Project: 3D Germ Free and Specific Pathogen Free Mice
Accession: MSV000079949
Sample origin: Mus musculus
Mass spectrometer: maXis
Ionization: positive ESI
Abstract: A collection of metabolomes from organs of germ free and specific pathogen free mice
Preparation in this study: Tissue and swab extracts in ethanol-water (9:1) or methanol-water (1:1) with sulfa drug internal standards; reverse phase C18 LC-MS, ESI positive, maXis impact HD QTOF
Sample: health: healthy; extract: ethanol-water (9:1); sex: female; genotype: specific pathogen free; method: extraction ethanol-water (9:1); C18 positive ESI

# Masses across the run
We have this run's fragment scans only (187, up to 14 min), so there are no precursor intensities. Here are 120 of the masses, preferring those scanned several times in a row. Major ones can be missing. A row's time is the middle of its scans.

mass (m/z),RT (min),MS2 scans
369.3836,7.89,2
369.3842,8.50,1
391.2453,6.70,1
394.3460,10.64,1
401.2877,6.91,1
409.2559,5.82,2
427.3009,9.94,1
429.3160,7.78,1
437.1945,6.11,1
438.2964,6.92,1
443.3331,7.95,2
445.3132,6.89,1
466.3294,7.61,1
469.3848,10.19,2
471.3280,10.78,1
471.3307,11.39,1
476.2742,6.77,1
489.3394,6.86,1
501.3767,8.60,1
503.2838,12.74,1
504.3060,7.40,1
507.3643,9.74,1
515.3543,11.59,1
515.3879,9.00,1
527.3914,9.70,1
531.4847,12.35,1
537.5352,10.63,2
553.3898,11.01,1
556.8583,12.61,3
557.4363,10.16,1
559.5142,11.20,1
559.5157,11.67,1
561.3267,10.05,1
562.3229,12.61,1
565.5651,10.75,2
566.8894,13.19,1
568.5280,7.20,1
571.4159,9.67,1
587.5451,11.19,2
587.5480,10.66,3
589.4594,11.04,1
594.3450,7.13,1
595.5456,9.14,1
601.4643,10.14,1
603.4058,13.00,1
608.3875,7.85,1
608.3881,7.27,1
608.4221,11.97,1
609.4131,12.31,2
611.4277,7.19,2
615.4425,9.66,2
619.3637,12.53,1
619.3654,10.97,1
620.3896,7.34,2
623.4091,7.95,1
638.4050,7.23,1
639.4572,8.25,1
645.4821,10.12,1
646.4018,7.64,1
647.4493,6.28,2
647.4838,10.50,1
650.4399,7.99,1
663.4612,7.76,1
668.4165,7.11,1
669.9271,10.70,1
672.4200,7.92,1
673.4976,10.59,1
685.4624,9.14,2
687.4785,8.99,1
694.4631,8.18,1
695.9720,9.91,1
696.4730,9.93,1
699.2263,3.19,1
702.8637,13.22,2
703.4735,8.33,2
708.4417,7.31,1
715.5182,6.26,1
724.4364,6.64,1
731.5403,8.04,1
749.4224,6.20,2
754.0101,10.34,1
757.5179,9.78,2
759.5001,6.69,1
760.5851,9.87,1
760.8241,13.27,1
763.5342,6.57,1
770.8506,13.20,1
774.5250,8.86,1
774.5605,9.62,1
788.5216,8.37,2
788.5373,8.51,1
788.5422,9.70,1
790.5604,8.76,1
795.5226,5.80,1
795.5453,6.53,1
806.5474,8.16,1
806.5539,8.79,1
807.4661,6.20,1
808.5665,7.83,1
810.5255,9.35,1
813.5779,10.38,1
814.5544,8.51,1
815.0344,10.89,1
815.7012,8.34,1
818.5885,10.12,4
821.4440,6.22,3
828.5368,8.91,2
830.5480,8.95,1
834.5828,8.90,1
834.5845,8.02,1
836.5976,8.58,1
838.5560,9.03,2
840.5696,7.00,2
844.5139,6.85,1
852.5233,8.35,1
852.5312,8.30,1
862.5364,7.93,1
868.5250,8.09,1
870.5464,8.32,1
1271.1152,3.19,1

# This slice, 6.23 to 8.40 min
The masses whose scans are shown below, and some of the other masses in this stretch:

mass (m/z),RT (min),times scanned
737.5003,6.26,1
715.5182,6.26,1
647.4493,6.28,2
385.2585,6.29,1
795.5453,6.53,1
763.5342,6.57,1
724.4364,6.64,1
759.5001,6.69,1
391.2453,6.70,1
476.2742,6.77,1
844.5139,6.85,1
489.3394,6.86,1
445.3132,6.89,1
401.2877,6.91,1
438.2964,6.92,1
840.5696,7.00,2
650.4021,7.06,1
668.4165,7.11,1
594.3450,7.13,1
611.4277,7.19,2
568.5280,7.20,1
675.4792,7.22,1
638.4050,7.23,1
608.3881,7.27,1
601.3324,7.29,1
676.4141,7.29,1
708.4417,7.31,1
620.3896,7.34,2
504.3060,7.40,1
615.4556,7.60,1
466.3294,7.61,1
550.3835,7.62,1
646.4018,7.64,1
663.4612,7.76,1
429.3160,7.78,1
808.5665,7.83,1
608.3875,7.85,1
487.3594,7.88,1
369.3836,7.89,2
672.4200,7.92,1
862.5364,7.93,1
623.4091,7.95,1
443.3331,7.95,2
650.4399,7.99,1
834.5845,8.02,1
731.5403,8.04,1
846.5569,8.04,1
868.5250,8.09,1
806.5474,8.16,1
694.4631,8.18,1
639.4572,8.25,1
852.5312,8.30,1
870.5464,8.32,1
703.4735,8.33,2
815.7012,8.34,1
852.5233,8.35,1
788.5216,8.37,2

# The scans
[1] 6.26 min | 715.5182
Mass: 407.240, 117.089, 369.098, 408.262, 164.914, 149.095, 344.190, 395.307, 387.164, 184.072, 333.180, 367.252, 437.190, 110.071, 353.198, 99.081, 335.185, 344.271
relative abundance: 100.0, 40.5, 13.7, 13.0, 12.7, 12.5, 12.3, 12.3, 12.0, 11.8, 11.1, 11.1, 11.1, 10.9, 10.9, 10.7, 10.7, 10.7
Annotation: Small ions: 110.071 C5H8N3+, 99.081 C6H11O+.

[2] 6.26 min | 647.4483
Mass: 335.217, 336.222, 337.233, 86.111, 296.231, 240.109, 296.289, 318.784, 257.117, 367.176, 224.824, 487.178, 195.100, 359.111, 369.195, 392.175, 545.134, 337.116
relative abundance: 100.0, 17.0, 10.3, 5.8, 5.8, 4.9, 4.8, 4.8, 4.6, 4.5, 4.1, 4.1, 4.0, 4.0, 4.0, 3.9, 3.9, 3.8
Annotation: Best ion formula, uncertain: C36H64NaO8+. This scan alone may not settle the call. Estimated probability 0.71.
Assigned peaks:
- 367.176 C19H27O7+
- 337.233 C18H34NaO4+
- 335.217 C18H32NaO4+
- 257.117 C16H17O3+
- 195.100 C9H16NaO3+

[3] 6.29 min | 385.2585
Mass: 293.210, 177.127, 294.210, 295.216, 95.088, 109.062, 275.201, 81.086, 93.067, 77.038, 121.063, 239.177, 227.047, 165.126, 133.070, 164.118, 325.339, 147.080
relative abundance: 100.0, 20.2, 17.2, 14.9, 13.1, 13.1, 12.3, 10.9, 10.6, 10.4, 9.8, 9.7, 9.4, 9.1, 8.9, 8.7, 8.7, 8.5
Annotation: Best ion formula, uncertain: C21H37O6+. Estimated probability 0.57.
Assigned peaks:
- 293.210 C18H29O3+ (loss of C3H8O3)
- 275.201 C18H27O2+
- 177.127 C12H17O+
- 165.126 C11H17O+
- 147.080 C10H11O+
- 77.038 C6H5+

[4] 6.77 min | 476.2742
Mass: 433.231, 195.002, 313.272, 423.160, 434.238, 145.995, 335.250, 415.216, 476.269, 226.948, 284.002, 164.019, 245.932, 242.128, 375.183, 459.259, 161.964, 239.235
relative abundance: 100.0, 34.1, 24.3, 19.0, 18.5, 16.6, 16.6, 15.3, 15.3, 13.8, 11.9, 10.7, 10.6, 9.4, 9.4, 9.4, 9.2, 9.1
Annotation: A weak lead: LPE 16:0, C21H44NO7P, [M+Na]+. Estimated probability 0.54.
Assigned peaks:
- 433.231 C19H39NaO7P+ (loss of C2H5N)
- 313.272 C19H37O3+
- 195.002 C3H9NaO6P+

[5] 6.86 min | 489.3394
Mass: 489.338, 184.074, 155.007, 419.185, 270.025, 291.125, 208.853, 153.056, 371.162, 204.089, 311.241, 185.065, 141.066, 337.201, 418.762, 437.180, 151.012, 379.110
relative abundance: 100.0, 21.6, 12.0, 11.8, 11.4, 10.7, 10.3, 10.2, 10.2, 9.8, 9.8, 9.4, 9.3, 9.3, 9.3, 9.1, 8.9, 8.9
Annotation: Small ions: 141.066 C6H9N2O2+.

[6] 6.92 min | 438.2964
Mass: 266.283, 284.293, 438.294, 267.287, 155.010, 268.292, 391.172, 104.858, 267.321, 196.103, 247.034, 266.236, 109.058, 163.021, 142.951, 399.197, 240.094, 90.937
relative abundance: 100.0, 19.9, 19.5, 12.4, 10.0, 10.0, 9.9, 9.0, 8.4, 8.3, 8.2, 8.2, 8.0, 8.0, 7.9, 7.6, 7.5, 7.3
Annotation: Best ion formula, uncertain: C21H45NO6P+. Estimated probability 0.81.
Assigned peaks:
- 438.294 C21H45NO6P+ (precursor)
- 266.283 C18H36N+
- 155.010 C3H8O5P+

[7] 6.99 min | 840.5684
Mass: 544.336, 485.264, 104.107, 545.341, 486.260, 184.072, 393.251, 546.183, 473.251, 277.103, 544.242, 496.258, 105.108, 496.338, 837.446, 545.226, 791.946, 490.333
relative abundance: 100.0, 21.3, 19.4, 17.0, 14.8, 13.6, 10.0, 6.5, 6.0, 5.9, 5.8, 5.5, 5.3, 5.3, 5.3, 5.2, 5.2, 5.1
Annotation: Best ion formula, uncertain: C46H83NO10P+. This scan alone may not settle the call. Estimated probability 0.73.
Assigned peaks:
- 496.338 C24H51NO7P+
- 486.260 C24H41NO7P+
- 485.264 C25H42O7P+
- 473.251 C20H42O10P+
- 277.103 C8H22O8P+
- 104.107 C5H14NO+

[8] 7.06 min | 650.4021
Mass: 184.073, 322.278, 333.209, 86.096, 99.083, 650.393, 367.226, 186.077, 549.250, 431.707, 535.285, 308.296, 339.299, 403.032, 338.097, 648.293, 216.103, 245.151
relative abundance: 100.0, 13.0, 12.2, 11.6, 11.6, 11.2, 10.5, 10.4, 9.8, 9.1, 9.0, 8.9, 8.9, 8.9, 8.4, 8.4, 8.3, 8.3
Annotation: Best ion formula, uncertain: C32H61NO10P+. Estimated probability 0.74. Likely class: Glycerophospholipids.
Assigned peaks:
- 367.226 C17H36O6P+
- 333.209 C23H27NO+•
- 308.296 C20H38NO+
- 216.103 C13H14NO2+
- 86.096 C5H12N+

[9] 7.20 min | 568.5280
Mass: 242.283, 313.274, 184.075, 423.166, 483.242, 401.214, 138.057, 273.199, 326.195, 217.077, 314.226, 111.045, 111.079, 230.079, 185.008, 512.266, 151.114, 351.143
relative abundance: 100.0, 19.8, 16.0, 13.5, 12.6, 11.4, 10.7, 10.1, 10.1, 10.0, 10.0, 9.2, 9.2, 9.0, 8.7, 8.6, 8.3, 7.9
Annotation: Best ion formula, uncertain: C35H70NO4+. Estimated probability 0.79.
Assigned peaks:
- 313.274 C19H37O3+
- 242.283 C16H36N+
- 111.045 C6H7O2+

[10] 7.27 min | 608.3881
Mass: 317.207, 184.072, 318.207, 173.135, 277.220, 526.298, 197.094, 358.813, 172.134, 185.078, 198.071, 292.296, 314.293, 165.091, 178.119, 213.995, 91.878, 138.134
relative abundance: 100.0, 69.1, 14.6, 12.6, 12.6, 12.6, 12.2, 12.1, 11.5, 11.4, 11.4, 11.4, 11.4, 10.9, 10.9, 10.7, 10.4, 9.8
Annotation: Best ion formula, uncertain: C30H59NO9P+. This scan alone may not settle the call. Much of the strong signal is not assigned to this ion.

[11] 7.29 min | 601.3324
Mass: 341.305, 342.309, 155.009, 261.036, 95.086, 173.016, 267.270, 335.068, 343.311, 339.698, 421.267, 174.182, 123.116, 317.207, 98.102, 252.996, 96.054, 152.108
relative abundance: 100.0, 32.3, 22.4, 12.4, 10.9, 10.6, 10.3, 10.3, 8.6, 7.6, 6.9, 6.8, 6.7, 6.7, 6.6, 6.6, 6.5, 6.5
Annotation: A weak lead: LPI 18:0, C27H53O12P, [M+H]+. Estimated probability 0.70.
Assigned peaks:
- 341.305 C21H41O3+
- 261.036 C6H14O9P+
- 123.116 C9H15+
- 95.086 C7H11+

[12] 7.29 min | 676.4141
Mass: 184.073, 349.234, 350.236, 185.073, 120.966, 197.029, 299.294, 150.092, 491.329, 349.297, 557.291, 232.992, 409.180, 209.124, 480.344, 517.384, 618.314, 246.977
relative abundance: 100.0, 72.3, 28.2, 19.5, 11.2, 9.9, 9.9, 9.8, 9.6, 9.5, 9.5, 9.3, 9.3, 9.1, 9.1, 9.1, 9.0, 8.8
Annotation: Best ion formula, uncertain: C34H63NO10P+. This scan alone may not settle the call. Estimated probability 0.79.
Assigned peaks:
- 299.294 C19H39O2+
- 150.092 C9H12NO+

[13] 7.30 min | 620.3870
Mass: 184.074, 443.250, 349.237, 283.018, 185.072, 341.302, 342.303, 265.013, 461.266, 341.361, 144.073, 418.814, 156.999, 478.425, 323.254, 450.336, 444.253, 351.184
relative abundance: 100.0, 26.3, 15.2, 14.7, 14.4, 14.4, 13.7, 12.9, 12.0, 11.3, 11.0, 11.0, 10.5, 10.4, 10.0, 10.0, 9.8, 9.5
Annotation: Best ion formula, uncertain: C31H59NO9P+. This scan alone may not settle the call. Estimated probability 0.72.
Assigned peaks:
- 478.425 C30H56NO3+
- 461.266 C23H42O7P+
- 349.237 C21H33O4+

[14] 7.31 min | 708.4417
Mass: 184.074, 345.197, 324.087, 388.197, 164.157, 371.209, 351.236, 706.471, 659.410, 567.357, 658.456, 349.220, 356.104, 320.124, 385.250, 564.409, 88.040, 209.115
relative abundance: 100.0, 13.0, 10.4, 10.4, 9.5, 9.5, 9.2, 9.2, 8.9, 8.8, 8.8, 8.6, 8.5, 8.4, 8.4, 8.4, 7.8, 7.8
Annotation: Small ions: 88.040 C3H6NO2+.

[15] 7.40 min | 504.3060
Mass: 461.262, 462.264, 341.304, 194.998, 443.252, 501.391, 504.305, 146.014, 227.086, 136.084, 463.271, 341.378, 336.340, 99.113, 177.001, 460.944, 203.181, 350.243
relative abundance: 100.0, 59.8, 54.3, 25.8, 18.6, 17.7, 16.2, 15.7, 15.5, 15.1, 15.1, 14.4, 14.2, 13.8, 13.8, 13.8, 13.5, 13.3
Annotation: A weak lead: LPE 18:0, C23H48NO7P, [M+Na]+.

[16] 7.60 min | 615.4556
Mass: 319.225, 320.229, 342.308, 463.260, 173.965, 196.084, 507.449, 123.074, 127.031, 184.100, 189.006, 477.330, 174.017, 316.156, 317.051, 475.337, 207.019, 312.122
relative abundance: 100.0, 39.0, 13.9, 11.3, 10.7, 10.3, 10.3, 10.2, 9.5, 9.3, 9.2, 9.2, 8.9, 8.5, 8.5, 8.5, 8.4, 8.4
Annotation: Best ion formula, uncertain: C36H64NaO6+. This scan alone may not settle the call.

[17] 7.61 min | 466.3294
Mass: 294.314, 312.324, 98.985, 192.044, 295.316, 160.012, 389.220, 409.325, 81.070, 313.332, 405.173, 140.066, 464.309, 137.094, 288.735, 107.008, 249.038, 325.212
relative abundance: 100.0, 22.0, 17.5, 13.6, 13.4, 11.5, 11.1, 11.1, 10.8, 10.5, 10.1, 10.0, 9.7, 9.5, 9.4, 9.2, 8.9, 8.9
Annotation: A weak lead: LPE O-18:1, C23H48NO6P, [M+H]+. Estimated probability 0.57.
Assigned peaks:
- 325.212 C15H34O5P+
- 312.324 C20H42NO+
- 294.314 C20H40N+
- 81.070 C6H9+

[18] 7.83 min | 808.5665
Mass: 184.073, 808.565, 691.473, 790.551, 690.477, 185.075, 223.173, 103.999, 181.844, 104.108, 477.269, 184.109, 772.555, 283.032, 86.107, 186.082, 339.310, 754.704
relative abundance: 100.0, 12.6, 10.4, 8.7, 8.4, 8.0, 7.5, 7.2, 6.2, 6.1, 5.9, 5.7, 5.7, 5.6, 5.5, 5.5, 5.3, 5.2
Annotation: Ion C42H83NO11P+, likely [M+H]+ of C42H82NO11P; structure open. Estimated probability 0.73. Likely class: Glycerophospholipids.
Assigned peaks:
- 808.565 C42H83NO11P+ (precursor)
- 691.473 C40H68O7P+
- 184.109 C6H19NO3P+
- 103.999 C2H2NO4+
Candidates, with the chance of each:
- 38% CCCCCCCCCCCCCCCC(=O)OCC(COP(=O)([O-])OCC[N+](C)(C)C)OC(=O)CCCCCCCC1OOC(CCCCCCCC)O1 as [M+H]+
- 5% CCCCCCCCCCCCCCCC(=O)OCC(COP(=O)(O)OCC[N+](C)(C)C)OC(=O)CCCCCCCC1OOOC1CCCCCCCC as [M]+
- 57% something else

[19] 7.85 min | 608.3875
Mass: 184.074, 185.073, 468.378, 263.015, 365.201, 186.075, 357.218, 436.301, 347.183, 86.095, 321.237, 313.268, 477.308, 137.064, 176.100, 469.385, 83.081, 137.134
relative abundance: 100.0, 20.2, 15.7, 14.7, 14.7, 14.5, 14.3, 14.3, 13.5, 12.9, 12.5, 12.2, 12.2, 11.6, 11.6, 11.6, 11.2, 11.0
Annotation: Best ion formula, uncertain: C30H59NO9P+. This scan alone may not settle the call.

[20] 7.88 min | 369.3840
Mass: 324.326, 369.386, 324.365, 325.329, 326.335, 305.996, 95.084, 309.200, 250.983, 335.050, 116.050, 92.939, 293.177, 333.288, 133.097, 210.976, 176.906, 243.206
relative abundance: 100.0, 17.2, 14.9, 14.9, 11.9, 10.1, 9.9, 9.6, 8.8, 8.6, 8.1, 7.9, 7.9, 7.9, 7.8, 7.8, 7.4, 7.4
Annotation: Ion C23H49N2O+, likely [M+H]+ of C23H48N2O; structure open. Estimated probability 0.74.
Assigned peaks:
- 369.386 C23H49N2O+ (precursor)
- 324.326 C21H42NO+ (loss of C2H7N)
Candidates for C23H48N2O [M+H]+, with the chance of each:
- 38% Stearamidopropyl dimethylamine, CCCCCCCCCCCCCCCCCC(=O)NCCCN(C)C
- 13% N-[3-(dimethylamino)propyl]-16-methylheptadecanamide, CC(C)CCCCCCCCCCCCCCC(=O)NCCCN(C)C
- 3% N-[1-(dimethylamino)propan-2-yl]octadecanamide, CCCCCCCCCCCCCCCCCC(=O)NC(C)CN(C)C
- 46% something else

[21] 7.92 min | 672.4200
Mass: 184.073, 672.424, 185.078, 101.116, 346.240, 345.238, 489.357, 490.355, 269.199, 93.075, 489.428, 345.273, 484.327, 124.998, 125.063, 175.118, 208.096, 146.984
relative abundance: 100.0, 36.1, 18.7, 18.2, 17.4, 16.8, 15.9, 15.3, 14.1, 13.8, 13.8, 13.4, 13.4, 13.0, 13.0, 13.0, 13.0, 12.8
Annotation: Best ion formula, uncertain: C33H64NNaO9P+. Estimated probability 0.73.
Assigned peaks:
- 672.424 C33H64NNaO9P+ (precursor)
- 345.238 C20H34NaO3+
- 146.984 C4H4O4P+

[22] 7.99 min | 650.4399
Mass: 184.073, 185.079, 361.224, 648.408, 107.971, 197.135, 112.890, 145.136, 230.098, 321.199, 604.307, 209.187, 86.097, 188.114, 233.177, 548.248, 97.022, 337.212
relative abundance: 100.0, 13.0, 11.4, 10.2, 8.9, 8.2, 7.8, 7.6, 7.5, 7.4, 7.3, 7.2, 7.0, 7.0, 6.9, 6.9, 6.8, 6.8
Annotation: Likely the lipid PC 25:1;O (C33H64NO9P, [M+H]+). Estimated probability 0.74.
Assigned peaks:
- 337.212 C16H34O5P+
- 230.098 C17H12N+
- 86.097 C5H12N+

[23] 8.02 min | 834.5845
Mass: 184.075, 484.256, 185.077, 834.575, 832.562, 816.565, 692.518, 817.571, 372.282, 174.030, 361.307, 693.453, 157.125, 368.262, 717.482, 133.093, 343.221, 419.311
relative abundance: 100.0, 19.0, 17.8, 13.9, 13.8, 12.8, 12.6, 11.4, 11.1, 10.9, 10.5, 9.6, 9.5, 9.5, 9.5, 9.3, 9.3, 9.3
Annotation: Best ion formula, uncertain: C44H85NO11P+. This scan alone may not settle the call. Estimated probability 0.80.
Assigned peaks:
- 717.482 C42H70O7P+
- 692.518 C37H75NO8P+
- 174.030 C10H6O3+•

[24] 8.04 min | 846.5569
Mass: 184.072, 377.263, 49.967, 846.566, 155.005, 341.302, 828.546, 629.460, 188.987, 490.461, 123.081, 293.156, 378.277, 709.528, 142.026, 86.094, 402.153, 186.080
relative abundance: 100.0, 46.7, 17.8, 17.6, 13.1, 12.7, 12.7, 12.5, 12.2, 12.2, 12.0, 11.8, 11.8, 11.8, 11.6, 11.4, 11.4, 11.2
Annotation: Losses from the precursor: H2O to 828.546. Small ions: 123.081 C8H11O+.

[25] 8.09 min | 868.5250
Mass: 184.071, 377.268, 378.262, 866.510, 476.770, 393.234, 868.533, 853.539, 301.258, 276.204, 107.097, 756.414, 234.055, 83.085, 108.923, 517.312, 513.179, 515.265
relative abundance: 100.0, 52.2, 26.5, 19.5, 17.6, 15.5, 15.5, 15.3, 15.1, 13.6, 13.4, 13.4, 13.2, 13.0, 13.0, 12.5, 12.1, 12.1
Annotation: Best ion formula, uncertain: C44H80NNaO12P+. Another ion of the same compound would help confirm this. Estimated probability 0.67.
Assigned peaks:
- 868.533 C44H80NNaO12P+ (precursor)
- 756.414 C37H66NaO12P+•
- 515.265 C25H42NO8P+•
- 234.055 C15H8NO2+
- 83.085 C6H11+

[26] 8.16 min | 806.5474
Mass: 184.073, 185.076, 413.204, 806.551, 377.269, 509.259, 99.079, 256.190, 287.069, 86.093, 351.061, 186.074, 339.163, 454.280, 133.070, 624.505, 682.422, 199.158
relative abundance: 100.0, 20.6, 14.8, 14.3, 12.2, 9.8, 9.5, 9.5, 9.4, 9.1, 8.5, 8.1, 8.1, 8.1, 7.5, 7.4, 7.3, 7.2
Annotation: Best ion formula, uncertain: C42H81NO11P+. This scan alone may not settle the call. Estimated probability 0.73.
Assigned peaks:
- 806.551 C42H81NO11P+ (precursor)
- 454.280 C24H40NO7+
- 377.269 C23H37O4+
- 351.061 C16H16O7P+
- 256.190 C14H26NO3+

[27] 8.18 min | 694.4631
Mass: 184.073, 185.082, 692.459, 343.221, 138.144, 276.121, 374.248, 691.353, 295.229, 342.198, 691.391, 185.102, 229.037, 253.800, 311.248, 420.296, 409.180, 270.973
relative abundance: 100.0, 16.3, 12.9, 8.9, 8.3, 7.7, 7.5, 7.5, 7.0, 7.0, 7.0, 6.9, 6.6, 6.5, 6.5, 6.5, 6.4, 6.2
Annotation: A weak lead: PC 27:1;O2, C35H68NO10P, [M+H]+. Estimated probability 0.57.
Assigned peaks:
- 420.296 C21H42NO7+
- 374.248 C26H32NO+
- 185.082 C9H13O4+

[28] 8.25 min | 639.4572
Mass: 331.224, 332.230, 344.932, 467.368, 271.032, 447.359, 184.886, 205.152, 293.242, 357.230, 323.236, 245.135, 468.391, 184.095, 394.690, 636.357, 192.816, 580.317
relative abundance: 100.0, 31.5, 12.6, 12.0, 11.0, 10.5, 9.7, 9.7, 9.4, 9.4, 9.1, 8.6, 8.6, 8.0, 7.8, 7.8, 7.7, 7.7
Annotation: Best ion formula, uncertain: C38H64NaO6+. This scan alone may not settle the call. Estimated probability 0.77.
Assigned peaks:
- 447.359 C30H48NaO+
- 331.224 C19H32NaO3+
- 245.135 C10H22NaO5+

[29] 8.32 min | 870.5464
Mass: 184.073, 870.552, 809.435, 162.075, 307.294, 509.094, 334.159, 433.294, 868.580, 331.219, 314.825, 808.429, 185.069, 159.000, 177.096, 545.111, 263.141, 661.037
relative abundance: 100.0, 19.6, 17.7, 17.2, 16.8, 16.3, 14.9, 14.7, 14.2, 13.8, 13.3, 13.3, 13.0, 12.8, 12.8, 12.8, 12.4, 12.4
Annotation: Best ion formula, uncertain: C46H81NO12P+. This scan alone may not settle the call.

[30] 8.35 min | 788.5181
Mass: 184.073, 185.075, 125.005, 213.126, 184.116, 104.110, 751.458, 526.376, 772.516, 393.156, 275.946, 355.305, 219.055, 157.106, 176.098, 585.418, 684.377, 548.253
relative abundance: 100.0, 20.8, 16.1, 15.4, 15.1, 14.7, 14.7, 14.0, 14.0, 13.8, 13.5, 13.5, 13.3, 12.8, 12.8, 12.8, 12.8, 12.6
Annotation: Best ion formula, uncertain: C43H76NNaO8P+.

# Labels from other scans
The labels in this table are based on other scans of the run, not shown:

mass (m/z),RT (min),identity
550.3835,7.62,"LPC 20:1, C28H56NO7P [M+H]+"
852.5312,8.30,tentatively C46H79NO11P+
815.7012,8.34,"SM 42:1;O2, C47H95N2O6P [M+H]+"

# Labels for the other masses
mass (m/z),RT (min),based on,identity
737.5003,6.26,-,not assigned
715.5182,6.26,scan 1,not assigned
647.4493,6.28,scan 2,tentatively C36H64NaO8+
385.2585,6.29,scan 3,tentatively C21H37O6+
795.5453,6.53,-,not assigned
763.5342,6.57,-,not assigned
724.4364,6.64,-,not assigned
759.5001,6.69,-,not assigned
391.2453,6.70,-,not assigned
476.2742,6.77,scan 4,"tentatively LPE 16:0, C21H44NO7P [M+Na]+"
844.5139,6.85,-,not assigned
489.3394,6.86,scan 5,not assigned
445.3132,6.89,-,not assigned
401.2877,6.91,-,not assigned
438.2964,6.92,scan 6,tentatively C21H45NO6P+
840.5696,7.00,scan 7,tentatively C46H83NO10P+
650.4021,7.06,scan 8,tentatively C32H61NO10P+
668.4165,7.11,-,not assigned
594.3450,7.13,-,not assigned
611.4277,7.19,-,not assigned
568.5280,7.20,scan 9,tentatively C35H70NO4+
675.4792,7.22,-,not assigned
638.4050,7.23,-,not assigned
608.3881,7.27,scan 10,tentatively C30H59NO9P+ (the spectrum may be mixed)
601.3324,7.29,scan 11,"tentatively LPI 18:0, C27H53O12P [M+H]+"
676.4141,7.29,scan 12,tentatively C34H63NO10P+
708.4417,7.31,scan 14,not assigned
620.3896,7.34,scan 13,tentatively C31H59NO9P+
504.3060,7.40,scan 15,"tentatively LPE 18:0, C23H48NO7P [M+Na]+"
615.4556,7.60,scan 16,tentatively C36H64NaO6+
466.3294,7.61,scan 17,"tentatively LPE O-18:1, C23H48NO6P [M+H]+"
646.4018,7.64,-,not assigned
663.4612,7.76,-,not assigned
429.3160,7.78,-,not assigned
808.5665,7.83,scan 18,probably C42H82NO11P [M+H]+
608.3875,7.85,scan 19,tentatively C30H59NO9P+
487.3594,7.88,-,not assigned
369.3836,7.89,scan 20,probably C23H48N2O [M+H]+
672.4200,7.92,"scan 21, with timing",probably [M+Na]+ of the molecule that gives 650.4399 (likely PC 25:1;O)
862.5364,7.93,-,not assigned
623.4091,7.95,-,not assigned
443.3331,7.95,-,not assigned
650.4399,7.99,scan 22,"likely PC 25:1;O, C33H64NO9P [M+H]+"
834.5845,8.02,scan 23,tentatively C44H85NO11P+
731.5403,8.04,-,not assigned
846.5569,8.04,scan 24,not assigned
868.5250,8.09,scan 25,tentatively C44H80NNaO12P+
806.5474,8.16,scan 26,tentatively C42H81NO11P+
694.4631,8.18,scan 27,"tentatively PC 27:1;O2, C35H68NO10P [M+H]+"
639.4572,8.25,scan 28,tentatively C38H64NaO6+
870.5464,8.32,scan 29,tentatively C46H81NO12P+
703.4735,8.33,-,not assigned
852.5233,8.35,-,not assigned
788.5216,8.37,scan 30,tentatively C43H76NNaO8P+

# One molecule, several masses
- At 7.99 min, 2 masses probably come from one molecule, likely PC 25:1;O (C33H64NO9P): 650.4399 [M+H]+ and 672.4200 [M+Na]+.